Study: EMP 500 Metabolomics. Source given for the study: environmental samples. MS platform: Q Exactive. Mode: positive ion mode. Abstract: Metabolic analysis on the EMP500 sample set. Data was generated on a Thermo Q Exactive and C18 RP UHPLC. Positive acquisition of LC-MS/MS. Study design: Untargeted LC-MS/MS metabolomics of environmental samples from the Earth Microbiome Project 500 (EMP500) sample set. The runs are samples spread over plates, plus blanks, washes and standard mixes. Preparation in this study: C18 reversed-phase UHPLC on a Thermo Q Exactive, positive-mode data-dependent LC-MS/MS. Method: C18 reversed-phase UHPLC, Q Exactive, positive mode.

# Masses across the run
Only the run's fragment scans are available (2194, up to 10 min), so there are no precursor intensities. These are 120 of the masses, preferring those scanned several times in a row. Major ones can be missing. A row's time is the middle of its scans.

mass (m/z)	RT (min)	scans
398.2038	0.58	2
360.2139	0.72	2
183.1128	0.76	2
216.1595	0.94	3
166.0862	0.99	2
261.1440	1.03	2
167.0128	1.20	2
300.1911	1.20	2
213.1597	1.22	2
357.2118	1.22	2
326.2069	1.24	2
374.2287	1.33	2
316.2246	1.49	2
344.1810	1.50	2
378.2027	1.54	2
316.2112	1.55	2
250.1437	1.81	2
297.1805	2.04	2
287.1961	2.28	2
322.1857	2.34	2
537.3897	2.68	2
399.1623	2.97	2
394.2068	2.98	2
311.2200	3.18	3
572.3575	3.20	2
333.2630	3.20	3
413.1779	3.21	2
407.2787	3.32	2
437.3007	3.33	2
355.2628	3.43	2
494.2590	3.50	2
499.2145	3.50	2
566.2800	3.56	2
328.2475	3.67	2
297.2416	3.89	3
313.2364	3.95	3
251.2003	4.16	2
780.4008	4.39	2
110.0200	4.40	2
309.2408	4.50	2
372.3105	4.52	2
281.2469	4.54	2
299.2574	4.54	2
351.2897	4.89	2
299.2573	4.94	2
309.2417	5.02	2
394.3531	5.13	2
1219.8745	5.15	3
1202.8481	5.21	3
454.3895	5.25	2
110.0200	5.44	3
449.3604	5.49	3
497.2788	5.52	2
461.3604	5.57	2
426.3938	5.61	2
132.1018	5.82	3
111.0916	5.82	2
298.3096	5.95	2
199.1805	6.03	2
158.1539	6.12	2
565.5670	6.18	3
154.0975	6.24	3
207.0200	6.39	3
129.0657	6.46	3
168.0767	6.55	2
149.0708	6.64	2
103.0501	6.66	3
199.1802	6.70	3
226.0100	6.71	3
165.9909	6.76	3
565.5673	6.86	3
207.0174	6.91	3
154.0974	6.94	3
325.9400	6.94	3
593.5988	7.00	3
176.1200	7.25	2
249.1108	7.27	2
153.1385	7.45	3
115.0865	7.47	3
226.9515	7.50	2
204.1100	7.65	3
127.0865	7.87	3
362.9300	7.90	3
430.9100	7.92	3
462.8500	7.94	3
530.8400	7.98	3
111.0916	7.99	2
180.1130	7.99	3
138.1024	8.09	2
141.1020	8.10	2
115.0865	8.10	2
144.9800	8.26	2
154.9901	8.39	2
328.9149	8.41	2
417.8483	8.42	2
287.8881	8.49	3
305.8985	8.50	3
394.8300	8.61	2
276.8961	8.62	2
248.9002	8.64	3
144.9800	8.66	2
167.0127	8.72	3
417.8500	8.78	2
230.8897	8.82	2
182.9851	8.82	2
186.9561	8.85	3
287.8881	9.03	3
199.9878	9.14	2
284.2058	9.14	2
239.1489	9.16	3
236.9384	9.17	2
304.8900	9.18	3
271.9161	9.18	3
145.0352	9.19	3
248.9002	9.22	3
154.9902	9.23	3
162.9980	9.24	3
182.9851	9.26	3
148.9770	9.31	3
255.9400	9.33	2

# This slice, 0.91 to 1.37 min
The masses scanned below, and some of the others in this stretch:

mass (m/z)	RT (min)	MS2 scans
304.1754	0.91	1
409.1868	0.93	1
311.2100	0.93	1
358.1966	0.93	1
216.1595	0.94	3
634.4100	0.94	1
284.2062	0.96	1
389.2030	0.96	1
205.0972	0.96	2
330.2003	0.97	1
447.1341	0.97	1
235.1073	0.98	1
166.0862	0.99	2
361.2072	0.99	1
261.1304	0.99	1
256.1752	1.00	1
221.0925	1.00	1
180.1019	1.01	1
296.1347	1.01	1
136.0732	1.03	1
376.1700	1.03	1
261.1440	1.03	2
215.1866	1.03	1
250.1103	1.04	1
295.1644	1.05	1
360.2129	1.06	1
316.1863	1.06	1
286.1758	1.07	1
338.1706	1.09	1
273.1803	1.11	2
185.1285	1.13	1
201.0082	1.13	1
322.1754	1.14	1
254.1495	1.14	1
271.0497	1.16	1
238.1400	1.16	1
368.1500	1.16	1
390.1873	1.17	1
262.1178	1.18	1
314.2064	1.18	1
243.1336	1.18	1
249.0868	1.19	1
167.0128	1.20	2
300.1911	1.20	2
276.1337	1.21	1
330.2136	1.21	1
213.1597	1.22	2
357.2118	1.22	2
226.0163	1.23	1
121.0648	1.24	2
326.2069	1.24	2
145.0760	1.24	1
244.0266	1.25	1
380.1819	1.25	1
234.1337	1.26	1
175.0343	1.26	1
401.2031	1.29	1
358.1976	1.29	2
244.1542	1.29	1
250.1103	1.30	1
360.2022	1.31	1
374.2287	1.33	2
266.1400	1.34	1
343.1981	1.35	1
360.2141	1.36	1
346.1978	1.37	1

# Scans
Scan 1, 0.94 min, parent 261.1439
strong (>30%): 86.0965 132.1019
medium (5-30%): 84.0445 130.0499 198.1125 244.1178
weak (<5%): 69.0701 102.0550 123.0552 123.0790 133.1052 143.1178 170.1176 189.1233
[M+H]+ of gamma-Glutamylleucine (C11H20N2O5); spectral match. CC(C)CC(NC(=O)CCC(N)C(=O)O)C(=O)O Regioisomers cannot be ruled out by MS2. Compound class: Organic acids and derivatives > Carboxylic acids and derivatives.
Fragment ions: 244.1178 C11H18NO5+ (loss of NH3); 198.1125 C10H16NO3+ (loss of CH5NO2); 170.1176 C9H16NO2+ (loss of C2H5NO3); 132.1019 C6H14NO2+ (loss of C5H7NO3); 130.0499 C5H8NO3+ (loss of C6H13NO2); 102.0550 C4H8NO2+ (loss of C7H13NO3); 86.0965 C5H12N+ (loss of C6H9NO5); 84.0445 C4H6NO+ (loss of C7H15NO4)

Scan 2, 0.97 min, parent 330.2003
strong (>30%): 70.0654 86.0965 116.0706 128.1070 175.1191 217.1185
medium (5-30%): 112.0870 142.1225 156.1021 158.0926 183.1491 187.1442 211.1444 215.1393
Ion formula probably C15H28N3O5+. Estimated probability 0.78.
Fragment ions: 217.1185 C9H17N2O4+ (loss of C6H11NO); 215.1393 C10H19N2O3+ (loss of C5H9NO2); 211.1444 C11H19N2O2+ (loss of C4H9NO3); 187.1442 C9H19N2O2+ (loss of C6H9NO3); 183.1491 C10H19N2O+ (loss of C5H9NO4); 158.0926 C6H12N3O2+ (loss of C9H16O3); 156.1021 C8H14NO2+ (loss of C7H14N2O3); 142.1225 C8H16NO+ (loss of C7H12N2O4); 128.1070 C7H14NO+; 116.0706 C5H10NO2+; 112.0870 C5H10N3+; 86.0965 C5H12N+; 70.0654 C4H8N+
Possible structures for C15H27N3O5 [M+H]+ (probability): 7% Ile-Pro-Thr, CCC(C)C(N)C(=O)N1CCCC1C(=O)NC(C(=O)O)C(C)O; 3% Leu-Pro-Thr, CC(C)CC(N)C(=O)N1CCCC1C(=O)NC(C(=O)O)C(C)O; 90% not listed

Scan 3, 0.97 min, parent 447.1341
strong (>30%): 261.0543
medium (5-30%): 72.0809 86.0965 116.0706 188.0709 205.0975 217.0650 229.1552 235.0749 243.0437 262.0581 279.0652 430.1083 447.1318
Ranked ion formulas (unconfirmed): C28H19N2O4+, score 0.64; C20H23N4O6S+, score 0.31. If right, neutral C28H18N2O4, [M+H]+. If C28H19N2O4+: peaks explained: 430.1083 C28H16NO4+, 279.0652 C17H11O4+, 261.0543 C17H9O3+, 235.0749 C16H11O2+, 217.0650 C16H9O+, 188.0709 C11H10NO2+.

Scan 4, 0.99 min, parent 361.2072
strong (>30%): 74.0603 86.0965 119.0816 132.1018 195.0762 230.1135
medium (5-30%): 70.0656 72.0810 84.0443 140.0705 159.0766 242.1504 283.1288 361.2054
C15H29N4O6+; most likely C15H28N4O6 as [M+H]+. No structure assigned. Estimated probability 0.98.
Fragment ions: 361.2054 C15H29N4O6+ precursor; 283.1288 C13H19N2O5+; 242.1504 C11H20N3O3+ (loss of C4H9NO3); 230.1135 C9H16N3O4+ (loss of C6H13NO2); 195.0762 C9H11N2O3+; 159.0766 C6H11N2O3+; 140.0705 C7H10NO2+; 132.1018 C6H14NO2+; 119.0816 C4H11N2O2+; 86.0965 C5H12N+; 84.0443 C4H6NO+; 74.0603 C3H8NO+; 72.0810 C4H10N+; 70.0656 C4H8N+
Possible structures for C15H28N4O6 [M+H]+ (probability): 17% Thr-Gln-Leu, CC(C)CC(NC(=O)C(CCC(N)=O)NC(=O)C(N)C(C)O)C(=O)O; 9% Thr-Gln-Ile, CCC(C)C(NC(=O)C(CCC(N)=O)NC(=O)C(N)C(C)O)C(=O)O; 74% not listed

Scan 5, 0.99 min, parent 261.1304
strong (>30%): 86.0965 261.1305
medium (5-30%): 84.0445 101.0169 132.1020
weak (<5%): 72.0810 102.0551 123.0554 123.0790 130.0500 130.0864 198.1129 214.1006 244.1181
Low-mass fragments fit 102.0551 C4H8NO2+, 86.0965 C5H12N+, 84.0445 C4H6NO+.

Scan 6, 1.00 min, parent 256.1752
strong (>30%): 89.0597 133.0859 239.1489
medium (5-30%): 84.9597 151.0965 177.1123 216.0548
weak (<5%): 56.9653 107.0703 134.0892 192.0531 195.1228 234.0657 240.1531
Best structure, with high confidence: pentaethylene glycol, OCCOCCOCCOCCOCCO (C10H22O6, [M+NH4]+). Estimated probability 0.91. Likely class: Organooxygen compounds.
Fragment ions: 239.1489 C10H23O6+ (loss of NH3); 177.1123 C8H17O4+ (piece *CCOCCOCCOCCO); 151.0965 C6H15O4+ (piece *OCCOCCOCCO); 133.0859 C6H13O3+ (piece *CCOCCOCCO); 89.0597 C4H9O2+ (piece *CCOCCO)
Possible structures for C10H22O6 [M+NH4]+ (probability): 91% pentaethylene glycol, OCCOCCOCCOCCOCCO; 9% not listed

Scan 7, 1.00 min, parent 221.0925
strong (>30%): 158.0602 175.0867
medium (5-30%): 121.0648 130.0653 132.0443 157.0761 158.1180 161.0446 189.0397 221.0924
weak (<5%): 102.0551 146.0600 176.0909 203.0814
[M+H]+ of C11H12N2O3; best candidate, uncertain: Oxindolylalanine, NC(CC1C(=O)Nc2ccccc21)C(=O)O. Estimated probability 0.62.
Fragment ions: 221.0924 C11H13N2O3+ precursor; 203.0814 C11H11N2O2+ (loss of H2O); 175.0867 C10H11N2O+ (loss of CH2O2); 158.0602 C10H8NO+ (loss of CH5NO2); 157.0761 C10H9N2+ (loss of CH2O2 + H2O); 146.0600 C9H8NO+ (loss of C2H5NO2); 132.0443 C8H6NO+ (loss of C3H7NO2); 130.0653 C9H8N+ (loss of C2H5NO3); 121.0648 C8H9O+ (loss of C3H4N2O2); 102.0551 C4H8NO2+ (loss of C7H5NO)
Possible structures for C11H12N2O3 [M+H]+ (probability): 62% Oxindolylalanine, NC(CC1C(=O)Nc2ccccc21)C(=O)O; 4% O=C(O)C1CC2c3ccccc3NOC2N1; 4% 2-(3-amino-2-oxo-3,4-dihydro-1H-quinolin-4-yl)acetic acid, NC1C(=O)Nc2ccccc2C1CC(=O)O; 3% O=C(O)C1CC2(O)c3ccccc3NC2N1; 27% not listed

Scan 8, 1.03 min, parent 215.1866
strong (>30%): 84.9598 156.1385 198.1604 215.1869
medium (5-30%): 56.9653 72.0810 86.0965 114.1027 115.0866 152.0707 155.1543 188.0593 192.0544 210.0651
C10H23N4O+; most likely C10H22N4O as [M+H]+. No structure assigned. Estimated probability 0.81.
Fragment ions: 215.1869 C10H23N4O+ precursor; 198.1604 C10H20N3O+ (loss of NH3); 156.1385 C9H18NO+ (loss of CH5N3); 155.1543 C9H19N2+ (loss of CH4N2O); 115.0866 C5H11N2O+ (loss of C5H12N2); 114.1027 C5H12N3+ (loss of C5H11NO); 86.0965 C5H12N+ (loss of C5H11N3O); 72.0810 C4H10N+ (loss of C6H13N3O)

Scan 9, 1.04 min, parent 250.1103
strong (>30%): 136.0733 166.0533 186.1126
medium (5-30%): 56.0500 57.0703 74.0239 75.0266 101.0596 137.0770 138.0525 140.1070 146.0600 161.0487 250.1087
C10H20NO4S+; most likely C10H19NO4S as [M+H]+. No structure assigned. Estimated probability 0.93. Likely class: Carboxylic acids and derivatives.
Fragment ions: 250.1087 C10H20NO4S+ precursor; 186.1126 C9H16NO3+ (loss of CH4OS); 166.0533 C5H12NO3S+ (loss of C5H8O); 146.0600 C9H8NO+; 140.1070 C8H14NO+ (loss of C2H6O3S); 101.0596 C5H9O2+ (loss of C5H11NO2S); 75.0266 C3H7S+ (loss of C7H13NO4); 74.0239 C2H4NO2+ (loss of C8H16O2S); 57.0703 C4H9+ (loss of C6H11NO4S); 56.0500 C3H6N+ (loss of C7H14O4S)
Possible structures for C10H19NO4S [M+H]+ (probability): 12% CCCCC(=O)NC(CCS(C)=O)C(=O)O (in silico); 88% not listed

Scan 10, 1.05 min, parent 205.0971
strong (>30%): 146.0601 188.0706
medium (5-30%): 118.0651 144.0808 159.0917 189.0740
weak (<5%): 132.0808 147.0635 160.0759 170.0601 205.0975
[M+H]+, C11H12N2O2, NC(Cc1c[nH]c2ccccc12)C(=O)O, Tryptophan [level 2] Alternative with the same formula: O=C(O)CNCc1c[nH]c2ccccc12.
Fragment ions: 205.0975 C11H13N2O2+ precursor; 188.0706 C11H10NO2+ (loss of NH3); 170.0601 C11H8NO+ (loss of H2O + NH3); 160.0759 C10H10NO+ (loss of CH3NO); 159.0917 C10H11N2+ (loss of CH2O2); 146.0601 C9H8NO+ (loss of C2H5NO); 144.0808 C10H10N+ (loss of CH3NO2); 132.0808 C9H10N+ (loss of C2H3NO2); 118.0651 C8H8N+ (loss of C3H5NO2)

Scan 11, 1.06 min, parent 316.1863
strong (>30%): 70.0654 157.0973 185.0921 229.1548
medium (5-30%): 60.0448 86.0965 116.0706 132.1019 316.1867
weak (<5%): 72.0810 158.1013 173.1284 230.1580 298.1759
[M+H]+ of C14H25N3O5; a weak lead is Ser-Pro-Ile, CCC(C)C(NC(=O)C1CCCN1C(=O)C(N)CO)C(=O)O or something close to it. Estimated probability 0.55.
Fragment ions: 316.1867 C14H26N3O5+ precursor; 229.1548 C11H21N2O3+ (loss of C3H5NO2); 185.0921 C8H13N2O3+ (loss of C6H13NO2); 157.0973 C7H13N2O2+ (loss of C7H13NO3); 132.1019 C6H14NO2+ (loss of C8H12N2O3); 116.0706 C5H10NO2+; 86.0965 C5H12N+; 70.0654 C4H8N+; 60.0448 C2H6NO+

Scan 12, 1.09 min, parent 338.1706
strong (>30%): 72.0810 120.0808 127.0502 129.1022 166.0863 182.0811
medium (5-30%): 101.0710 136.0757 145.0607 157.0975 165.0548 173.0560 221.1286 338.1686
Comes out with scan 11, and the two masses fit one molecule, C14H25N3O5, as [M+H]+ there and [M+Na]+ here. From this scan alone: C16H24N3O5+; most likely C16H23N3O5 as [M+H]+. No structure assigned. Estimated probability 0.94.
Fragment ions: 338.1686 C16H24N3O5+ precursor; 221.1286 C12H17N2O2+ (loss of C4H7NO3); 182.0811 C9H12NO3+ (loss of C7H12N2O2); 173.0560 C6H9N2O4+ (loss of C10H15NO); 166.0863 C9H12NO2+ (loss of C7H12N2O3); 165.0548 C9H9O3+ (loss of C7H15N3O2); 157.0975 C7H13N2O2+ (loss of C9H11NO3); 145.0607 C5H9N2O3+ (loss of C11H15NO2); 136.0757 C8H10NO+; 129.1022 C6H13N2O+; 127.0502 C5H7N2O2+; 120.0808 C8H10N+; 101.0710 C4H9N2O+; 72.0810 C4H10N+
Possible structures for C16H23N3O5 [M+H]+ (probability): 19% Gly-Val-Tyr, CC(C)C(NC(=O)CN)C(=O)NC(Cc1ccc(O)cc1)C(=O)O; 4% Val-Gly-Tyr, CC(C)C(N)C(=O)NCC(=O)NC(Cc1ccc(O)cc1)C(=O)O; 77% not listed

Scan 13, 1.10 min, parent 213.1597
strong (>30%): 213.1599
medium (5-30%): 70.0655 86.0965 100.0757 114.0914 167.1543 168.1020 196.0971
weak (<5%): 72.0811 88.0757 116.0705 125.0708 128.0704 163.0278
Ion formula C11H21N2O2+; adduct and structure open. Estimated probability 0.98.
Fragment ions: 213.1599 C11H21N2O2+ precursor; 168.1020 C9H14NO2+ (loss of C2H7N); 167.1543 C10H19N2+ (loss of CH2O2); 128.0704 C6H10NO2+ (loss of C5H11N); 125.0708 C6H9N2O+ (loss of C5H12O); 116.0705 C5H10NO2+ (loss of C6H11N); 114.0914 C6H12NO+ (loss of C5H9NO); 100.0757 C5H10NO+ (loss of C6H11NO); 88.0757 C4H10NO+ (loss of C7H11NO); 86.0965 C5H12N+ (loss of C6H9NO2); 72.0811 C4H10N+ (loss of C7H11NO2); 70.0655 C4H8N+ (loss of C7H13NO2)

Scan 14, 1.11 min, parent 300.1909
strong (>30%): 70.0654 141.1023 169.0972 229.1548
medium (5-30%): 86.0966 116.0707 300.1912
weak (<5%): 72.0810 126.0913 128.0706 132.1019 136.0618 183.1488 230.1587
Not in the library, but it fragments like diprotin A (CCC(C)C(N)C(=O)N1CCCC1C(=O)NC(C(=O)O)C(C)CC) offset by -42.0470 = -C3H6. That gives C14H25N3O4 ([M+H]+).
Fragment ions: 300.1912 C14H26N3O4+ precursor; 229.1548 C11H21N2O3+ (loss of C3H5NO); 183.1488 C10H19N2O+ (loss of C4H7NO3); 169.0972 C8H13N2O2+ (loss of C6H13NO2); 141.1023 C7H13N2O+ (loss of C7H13NO3); 132.1019 C6H14NO2+ (loss of C8H12N2O2); 116.0707 C5H10NO2+ (loss of C9H16N2O2); 86.0966 C5H12N+; 72.0810 C4H10N+; 70.0654 C4H8N+

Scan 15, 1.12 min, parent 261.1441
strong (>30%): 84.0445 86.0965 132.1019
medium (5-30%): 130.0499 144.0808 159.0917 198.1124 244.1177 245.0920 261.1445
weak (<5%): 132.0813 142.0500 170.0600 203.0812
Neutral formula C11H20N2O5 ([M+H]+); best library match gamma-Glutamylleucine, SMILES CC(C)CC(NC(=O)CCC(N)C(=O)O)C(=O)O. Regioisomers cannot be ruled out by MS2.
Fragment ions: 261.1445 C11H21N2O5+ precursor; 244.1177 C11H18NO5+ (loss of NH3); 198.1124 C10H16NO3+ (loss of CH5NO2); 142.0500 C6H8NO3+ (loss of C5H13NO2); 132.1019 C6H14NO2+ (loss of C5H7NO3); 130.0499 C5H8NO3+ (loss of C6H13NO2); 86.0965 C5H12N+ (loss of C6H9NO5); 84.0445 C4H6NO+ (loss of C7H15NO4)

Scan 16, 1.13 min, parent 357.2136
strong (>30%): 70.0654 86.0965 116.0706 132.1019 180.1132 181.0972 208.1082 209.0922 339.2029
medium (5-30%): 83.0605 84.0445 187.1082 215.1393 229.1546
C16H29N4O5+; most likely C16H28N4O5 as [M+H]+. No structure assigned. Estimated probability 0.99.
Fragment ions: 339.2029 C16H27N4O4+ (loss of H2O); 229.1546 C11H21N2O3+ (loss of C5H8N2O2); 215.1393 C10H19N2O3+ (loss of C6H10N2O2); 209.0922 C10H13N2O3+ (loss of C6H16N2O2); 208.1082 C10H14N3O2+ (loss of C6H15NO3); 187.1082 C8H15N2O3+ (loss of C8H14N2O2); 181.0972 C9H13N2O2+ (loss of C7H16N2O3); 180.1132 C9H14N3O+ (loss of C7H15NO4); 132.1019 C6H14NO2+; 116.0706 C5H10NO2+; 86.0965 C5H12N+; 84.0445 C4H6NO+; 83.0605 C4H7N2+; 70.0654 C4H8N+

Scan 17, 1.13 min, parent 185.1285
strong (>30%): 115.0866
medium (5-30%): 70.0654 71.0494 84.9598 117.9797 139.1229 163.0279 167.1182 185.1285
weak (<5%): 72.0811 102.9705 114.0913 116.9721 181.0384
Ion formula C9H17N2O2+; adduct and structure open. Estimated probability 1.00. Likely class: Carboxylic acids and derivatives.
Fragment ions: 185.1285 C9H17N2O2+ precursor; 167.1182 C9H15N2O+ (loss of H2O); 139.1229 C8H15N2+ (loss of CH2O2); 115.0866 C5H11N2O+ (loss of C4H6O); 71.0494 C4H7O+ (loss of C5H10N2O); 70.0654 C4H8N+ (loss of C5H9NO2)

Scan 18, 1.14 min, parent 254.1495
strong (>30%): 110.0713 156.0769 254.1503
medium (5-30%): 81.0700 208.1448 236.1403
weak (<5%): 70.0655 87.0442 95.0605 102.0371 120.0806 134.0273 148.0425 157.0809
[M+H]+ of C12H19N3O3: 2-(hexanoylamino)-3-(1H-imidazol-5-yl)propanoic acid, CCCCCC(=O)NC(Cc1cnc[nH]1)C(=O)O, or an isomer much like it. Estimated probability 0.91. Likely class: Carboxylic acids and derivatives.
Fragment ions: 254.1503 C12H20N3O3+ precursor; 236.1403 C12H18N3O2+ (loss of H2O); 208.1448 C11H18N3O+ (loss of CH2O2); 156.0769 C6H10N3O2+ (loss of C6H10O); 110.0713 C5H8N3+ (loss of C7H12O3); 81.0700 C6H9+ (loss of C6H11N3O3)
Possible structures for C12H19N3O3 [M+H]+ (probability): 37% 2-(hexanoylamino)-3-(1H-imidazol-5-yl)propanoic acid, CCCCCC(=O)NC(Cc1cnc[nH]1)C(=O)O; 4% His-C6:0, CCCCCC(=O)NC(Cc1ncc[nH]1)C(=O)O; 59% not listed

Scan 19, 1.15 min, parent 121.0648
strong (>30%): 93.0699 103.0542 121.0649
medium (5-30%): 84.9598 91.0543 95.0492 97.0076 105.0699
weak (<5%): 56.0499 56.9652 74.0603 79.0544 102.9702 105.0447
Ion formula C8H9O+; adduct and structure open. Estimated probability 1.00.
Fragment ions: 121.0649 C8H9O+ precursor; 103.0542 C8H7+ (loss of H2O); 95.0492 C6H7O+ (loss of C2H2); 93.0699 C7H9+ (loss of CO); 91.0543 C7H7+ (loss of CH2O); 79.0544 C6H7+ (loss of C2H2O)

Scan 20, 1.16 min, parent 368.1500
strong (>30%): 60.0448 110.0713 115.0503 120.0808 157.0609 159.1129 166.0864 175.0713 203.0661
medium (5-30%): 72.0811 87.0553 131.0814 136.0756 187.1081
Low-mass fragments fit 157.0609 C6H9N2O3+, 131.0814 C5H11N2O2+, 120.0808 C8H10N+, 115.0503 C4H7N2O2+, 87.0553 C3H7N2O+, 72.0811 C4H10N+, 60.0448 C2H6NO+.

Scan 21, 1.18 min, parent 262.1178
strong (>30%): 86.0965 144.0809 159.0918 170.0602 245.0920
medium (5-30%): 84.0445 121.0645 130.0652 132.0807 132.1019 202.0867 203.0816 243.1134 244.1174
Level 3: C13H15N3O3 | [M+H]+ | Trp-gly or isomer | NC(Cc1c[nH]c2ccccc12)C(=O)NCC(=O)O. Compound class: Carboxylic acids and derivatives.
Fragment ions: 245.0920 C13H13N2O3+ (loss of NH3); 203.0816 C11H11N2O2+ (loss of C2H5NO); 170.0602 C11H8NO+ (loss of C2H8N2O2); 159.0918 C10H11N2+ (loss of C3H5NO3); 144.0809 C10H10N+ (loss of C3H6N2O3); 132.0807 C9H10N+ (loss of C4H6N2O3); 130.0652 C9H8N+ (loss of C4H8N2O3)

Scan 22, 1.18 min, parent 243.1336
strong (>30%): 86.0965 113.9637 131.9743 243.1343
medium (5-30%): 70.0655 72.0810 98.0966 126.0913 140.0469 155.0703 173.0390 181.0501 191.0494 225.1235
Ion formula probably C11H19N2O4+.

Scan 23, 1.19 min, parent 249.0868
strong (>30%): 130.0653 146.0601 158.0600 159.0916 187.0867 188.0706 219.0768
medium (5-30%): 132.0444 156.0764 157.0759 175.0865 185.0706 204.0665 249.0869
C12H13N2O4+; most likely C12H12N2O4 as [M+H]+. No structure assigned. Estimated probability 0.91.
Fragment ions: 249.0869 C12H13N2O4+ precursor; 219.0768 C11H11N2O3+ (loss of CH2O); 204.0665 C11H10NO3+ (loss of CH3NO); 188.0706 C11H10NO2+ (loss of CH3NO2); 187.0867 C11H11N2O+ (loss of CH2O3); 185.0706 C11H9N2O+ (loss of CH2O2 + H2O); 175.0865 C10H11N2O+ (loss of C2H2O3); 159.0916 C10H11N2+ (loss of C2H2O4); 158.0600 C10H8NO+ (loss of C2H5NO3); 157.0759 C10H9N2+ (loss of C2H4O4); 146.0601 C9H8NO+ (loss of C3H5NO3); 132.0444 C8H6NO+ (loss of C4H7NO3); 130.0653 C9H8N+ (loss of C3H5NO4)
Possible structures for C12H12N2O4 [M+H]+ (probability): 12% 2-formamido-3-(5-hydroxy-1H-indol-3-yl)propanoic acid, O=CNC(Cc1c[nH]c2ccc(O)cc12)C(=O)O; 6% 2-(carboxyamino)-3-(1H-indol-3-yl)propanoic acid, O=C(O)NC(Cc1c[nH]c2ccccc12)C(=O)O; 5% O=C(O)C(=O)NCCc1c[nH]c2ccc(O)cc12 (in silico); 77% not listed

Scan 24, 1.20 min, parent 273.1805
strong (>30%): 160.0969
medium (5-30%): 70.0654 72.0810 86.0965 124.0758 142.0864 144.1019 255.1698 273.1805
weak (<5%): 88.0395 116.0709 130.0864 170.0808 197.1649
C13H25N2O4+; most likely C13H24N2O4 as [M+H]+. No structure assigned. Estimated probability 0.94.
Fragment ions: 273.1805 C13H25N2O4+ precursor; 255.1698 C13H23N2O3+ (loss of H2O); 170.0808 C8H12NO3+ (loss of C5H13NO); 160.0969 C7H14NO3+ (loss of C6H11NO); 144.1019 C7H14NO2+ (loss of C6H11NO2); 142.0864 C7H12NO2+ (loss of C6H13NO2); 130.0864 C6H12NO2+ (loss of C7H13NO2); 124.0758 C7H10NO+ (loss of C6H15NO3); 86.0965 C5H12N+ (loss of C8H13NO4); 72.0810 C4H10N+; 70.0654 C4H8N+
Possible structures for C13H24N2O4 [M+H]+ (probability): 14% CC(C)CC(N)C(=O)N1CCCC1C(O)CC(=O)O (in silico); 5% CCC(C)C(N)C(=O)N1CCCC1C(O)CC(=O)O (in silico); 81% not listed

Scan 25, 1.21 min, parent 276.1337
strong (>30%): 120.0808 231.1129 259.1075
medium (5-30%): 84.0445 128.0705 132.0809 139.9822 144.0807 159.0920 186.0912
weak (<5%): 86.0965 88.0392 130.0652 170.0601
Ion formula C14H18N3O3+; adduct and structure open. Estimated probability 1.00. Likely class: Carboxylic acids and derivatives.
Fragment ions: 259.1075 C14H15N2O3+ (loss of NH3); 231.1129 C13H15N2O2+ (loss of CH3NO); 186.0912 C12H12NO+ (loss of C2H6N2O2); 170.0601 C11H8NO+ (loss of C3H10N2O2); 159.0920 C10H11N2+ (loss of C4H7NO3); 144.0807 C10H10N+ (loss of C4H8N2O3); 132.0809 C9H10N+ (loss of C5H8N2O3); 130.0652 C9H8N+ (loss of C5H10N2O3); 128.0705 C6H10NO2+ (loss of C8H8N2O); 120.0808 C8H10N+ (loss of C6H8N2O3); 88.0392 C3H6NO2+ (loss of C11H12N2O); 84.0445 C4H6NO+ (loss of C10H12N2O2)

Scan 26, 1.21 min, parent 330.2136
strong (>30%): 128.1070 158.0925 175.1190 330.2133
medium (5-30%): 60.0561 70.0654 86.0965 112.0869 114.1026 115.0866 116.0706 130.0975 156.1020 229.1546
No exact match. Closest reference: isoleucylarginine, CCC(C)C(N)C(=O)NC(CCCN=C(N)N)C(=O)O ([M+H]+ 288.2030), shifted by +42.0106 (+C2H2O). Ion C14H28N5O4+, neutral C14H27N5O4. The scaffold is a hypothesis.
Fragment ions: 330.2133 C14H28N5O4+ precursor; 229.1546 C11H21N2O3+ (loss of C3H7N3O); 175.1190 C6H15N4O2+ (loss of C8H13NO2); 158.0925 C6H12N3O2+ (loss of C8H16N2O2); 130.0975 C5H12N3O+; 128.1070 C7H14NO+; 116.0706 C5H10NO2+; 115.0866 C5H11N2O+; 114.1026 C5H12N3+; 112.0869 C5H10N3+; 86.0965 C5H12N+; 70.0654 C4H8N+

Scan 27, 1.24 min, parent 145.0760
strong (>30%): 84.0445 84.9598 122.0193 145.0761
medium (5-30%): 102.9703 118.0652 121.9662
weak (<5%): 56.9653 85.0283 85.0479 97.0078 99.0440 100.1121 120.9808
Ion formula probably C9H9N2+. This spectrum alone may not be enough to confirm it. Some main peaks are unassigned, so the spectrum may be mixed.

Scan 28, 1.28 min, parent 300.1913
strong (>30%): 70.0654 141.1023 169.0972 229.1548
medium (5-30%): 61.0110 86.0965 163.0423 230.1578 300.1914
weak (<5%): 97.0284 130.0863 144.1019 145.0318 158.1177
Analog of diprotin A (CCC(C)C(N)C(=O)N1CCCC1C(=O)NC(C(=O)O)C(C)CC); mass difference -42.0470, -C3H6. So [M+H]+ of C14H25N3O4. The link is tentative.
Fragment ions: 300.1914 C14H26N3O4+ precursor; 229.1548 C11H21N2O3+ (loss of C3H5NO); 169.0972 C8H13N2O2+ (loss of C6H13NO2); 141.1023 C7H13N2O+ (loss of C7H13NO3); 86.0965 C5H12N+; 70.0654 C4H8N+

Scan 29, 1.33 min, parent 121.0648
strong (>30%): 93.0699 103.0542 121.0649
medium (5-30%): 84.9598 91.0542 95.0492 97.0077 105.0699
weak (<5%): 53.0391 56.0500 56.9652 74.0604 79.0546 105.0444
Ion formula C8H9O+; adduct and structure open. Estimated probability 1.00.
Fragment ions: 121.0649 C8H9O+ precursor; 103.0542 C8H7+ (loss of H2O); 95.0492 C6H7O+ (loss of C2H2); 93.0699 C7H9+ (loss of CO); 91.0542 C7H7+ (loss of CH2O); 79.0546 C6H7+ (loss of C2H2O); 53.0391 C4H5+ (loss of C4H4O)

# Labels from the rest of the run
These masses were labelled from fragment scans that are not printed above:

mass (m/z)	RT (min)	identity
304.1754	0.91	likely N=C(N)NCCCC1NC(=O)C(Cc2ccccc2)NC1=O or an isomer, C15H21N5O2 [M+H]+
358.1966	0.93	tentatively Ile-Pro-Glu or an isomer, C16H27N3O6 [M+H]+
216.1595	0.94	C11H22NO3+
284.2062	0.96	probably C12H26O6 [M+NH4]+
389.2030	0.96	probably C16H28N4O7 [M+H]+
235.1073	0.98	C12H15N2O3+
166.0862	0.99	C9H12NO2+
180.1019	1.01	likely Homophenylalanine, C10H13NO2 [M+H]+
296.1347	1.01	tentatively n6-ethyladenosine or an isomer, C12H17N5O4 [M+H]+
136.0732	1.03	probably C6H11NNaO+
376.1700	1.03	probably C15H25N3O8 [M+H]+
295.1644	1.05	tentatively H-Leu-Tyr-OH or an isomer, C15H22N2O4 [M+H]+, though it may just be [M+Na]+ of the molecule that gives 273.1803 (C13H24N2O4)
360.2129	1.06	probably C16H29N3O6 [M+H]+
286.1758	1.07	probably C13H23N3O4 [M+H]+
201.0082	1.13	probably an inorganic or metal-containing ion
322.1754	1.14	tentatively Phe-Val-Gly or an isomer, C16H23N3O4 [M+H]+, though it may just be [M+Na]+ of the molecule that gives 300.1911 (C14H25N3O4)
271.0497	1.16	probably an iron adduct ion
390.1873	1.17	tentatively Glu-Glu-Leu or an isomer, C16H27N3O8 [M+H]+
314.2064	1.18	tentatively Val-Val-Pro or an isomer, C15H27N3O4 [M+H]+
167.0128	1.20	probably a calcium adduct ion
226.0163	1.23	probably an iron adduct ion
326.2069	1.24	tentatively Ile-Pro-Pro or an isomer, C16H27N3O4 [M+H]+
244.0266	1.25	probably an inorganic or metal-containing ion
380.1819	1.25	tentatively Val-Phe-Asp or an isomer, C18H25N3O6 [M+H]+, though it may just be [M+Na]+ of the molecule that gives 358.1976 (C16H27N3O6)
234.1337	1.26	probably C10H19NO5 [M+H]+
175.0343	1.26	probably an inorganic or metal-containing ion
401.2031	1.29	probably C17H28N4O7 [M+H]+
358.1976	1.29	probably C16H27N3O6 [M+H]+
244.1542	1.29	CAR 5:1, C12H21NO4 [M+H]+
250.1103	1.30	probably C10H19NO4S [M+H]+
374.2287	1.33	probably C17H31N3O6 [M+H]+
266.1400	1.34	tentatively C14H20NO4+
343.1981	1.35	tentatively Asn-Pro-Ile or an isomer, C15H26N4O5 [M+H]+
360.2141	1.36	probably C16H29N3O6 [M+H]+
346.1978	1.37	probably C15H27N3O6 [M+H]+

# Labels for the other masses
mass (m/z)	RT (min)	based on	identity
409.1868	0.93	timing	probably [2M+H]+ of the molecule that gives 205.0972 (putatively Tryptophan or an isomer)
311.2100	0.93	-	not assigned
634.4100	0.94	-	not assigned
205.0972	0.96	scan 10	putatively Tryptophan or an isomer, C11H12N2O2 [M+H]+
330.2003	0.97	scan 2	tentatively C15H28N3O5+
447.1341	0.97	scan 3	not assigned
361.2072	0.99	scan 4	probably C15H28N4O6 [M+H]+
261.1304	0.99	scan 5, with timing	probably [M+Na]+ of the molecule that gives 256.1752 (pentaethylene glycol), usually a lab contaminant
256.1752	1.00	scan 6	pentaethylene glycol, C10H22O6 [M+NH4]+, usually a lab contaminant
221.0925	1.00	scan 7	tentatively Oxindolylalanine, C11H12N2O3 [M+H]+
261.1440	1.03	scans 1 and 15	putatively gamma-Glutamylleucine or an isomer, C11H20N2O5 [M+H]+
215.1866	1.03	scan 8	probably C10H22N4O [M+H]+
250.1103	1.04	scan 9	probably C10H19NO4S [M+H]+
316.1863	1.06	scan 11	tentatively Ser-Pro-Ile or an isomer, C14H25N3O5 [M+H]+
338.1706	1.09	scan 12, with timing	probably C16H23N3O5 [M+H]+, though it may just be [M+Na]+ of the molecule that gives 316.1863 (tentatively Ser-Pro-Ile or an isomer)
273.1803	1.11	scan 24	probably C13H24N2O4 [M+H]+
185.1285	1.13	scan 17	C9H17N2O2+
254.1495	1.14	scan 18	2-(hexanoylamino)-3-(1H-imidazol-5-yl)propanoic acid or an isomer, C12H19N3O3 [M+H]+
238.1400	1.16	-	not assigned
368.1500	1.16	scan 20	not assigned
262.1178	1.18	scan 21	tentatively Trp-gly or an isomer, C13H15N3O3 [M+H]+
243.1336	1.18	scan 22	tentatively C11H19N2O4+
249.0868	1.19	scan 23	probably C12H12N2O4 [M+H]+
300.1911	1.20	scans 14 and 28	probably C14H25N3O4 [M+H]+
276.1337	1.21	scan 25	C14H18N3O3+
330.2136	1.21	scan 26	probably C14H27N5O4 [M+H]+
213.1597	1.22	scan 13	C11H21N2O2+
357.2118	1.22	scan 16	probably C16H28N4O5 [M+H]+
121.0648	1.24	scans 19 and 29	C8H9O+
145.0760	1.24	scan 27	tentatively C9H9N2+ (the spectrum may be mixed)
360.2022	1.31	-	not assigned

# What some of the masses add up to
- At 0.96 min, 2 masses probably come from one molecule, putatively Tryptophan or an isomer (C11H12N2O2): 205.0972 [M+H]+ and 409.1868 [2M+H]+.
- At 1.00 min, 2 masses probably come from one molecule, pentaethylene glycol (C10H22O6), usually a lab contaminant: 256.1752 [M+NH4]+ and 261.1304 [M+Na]+.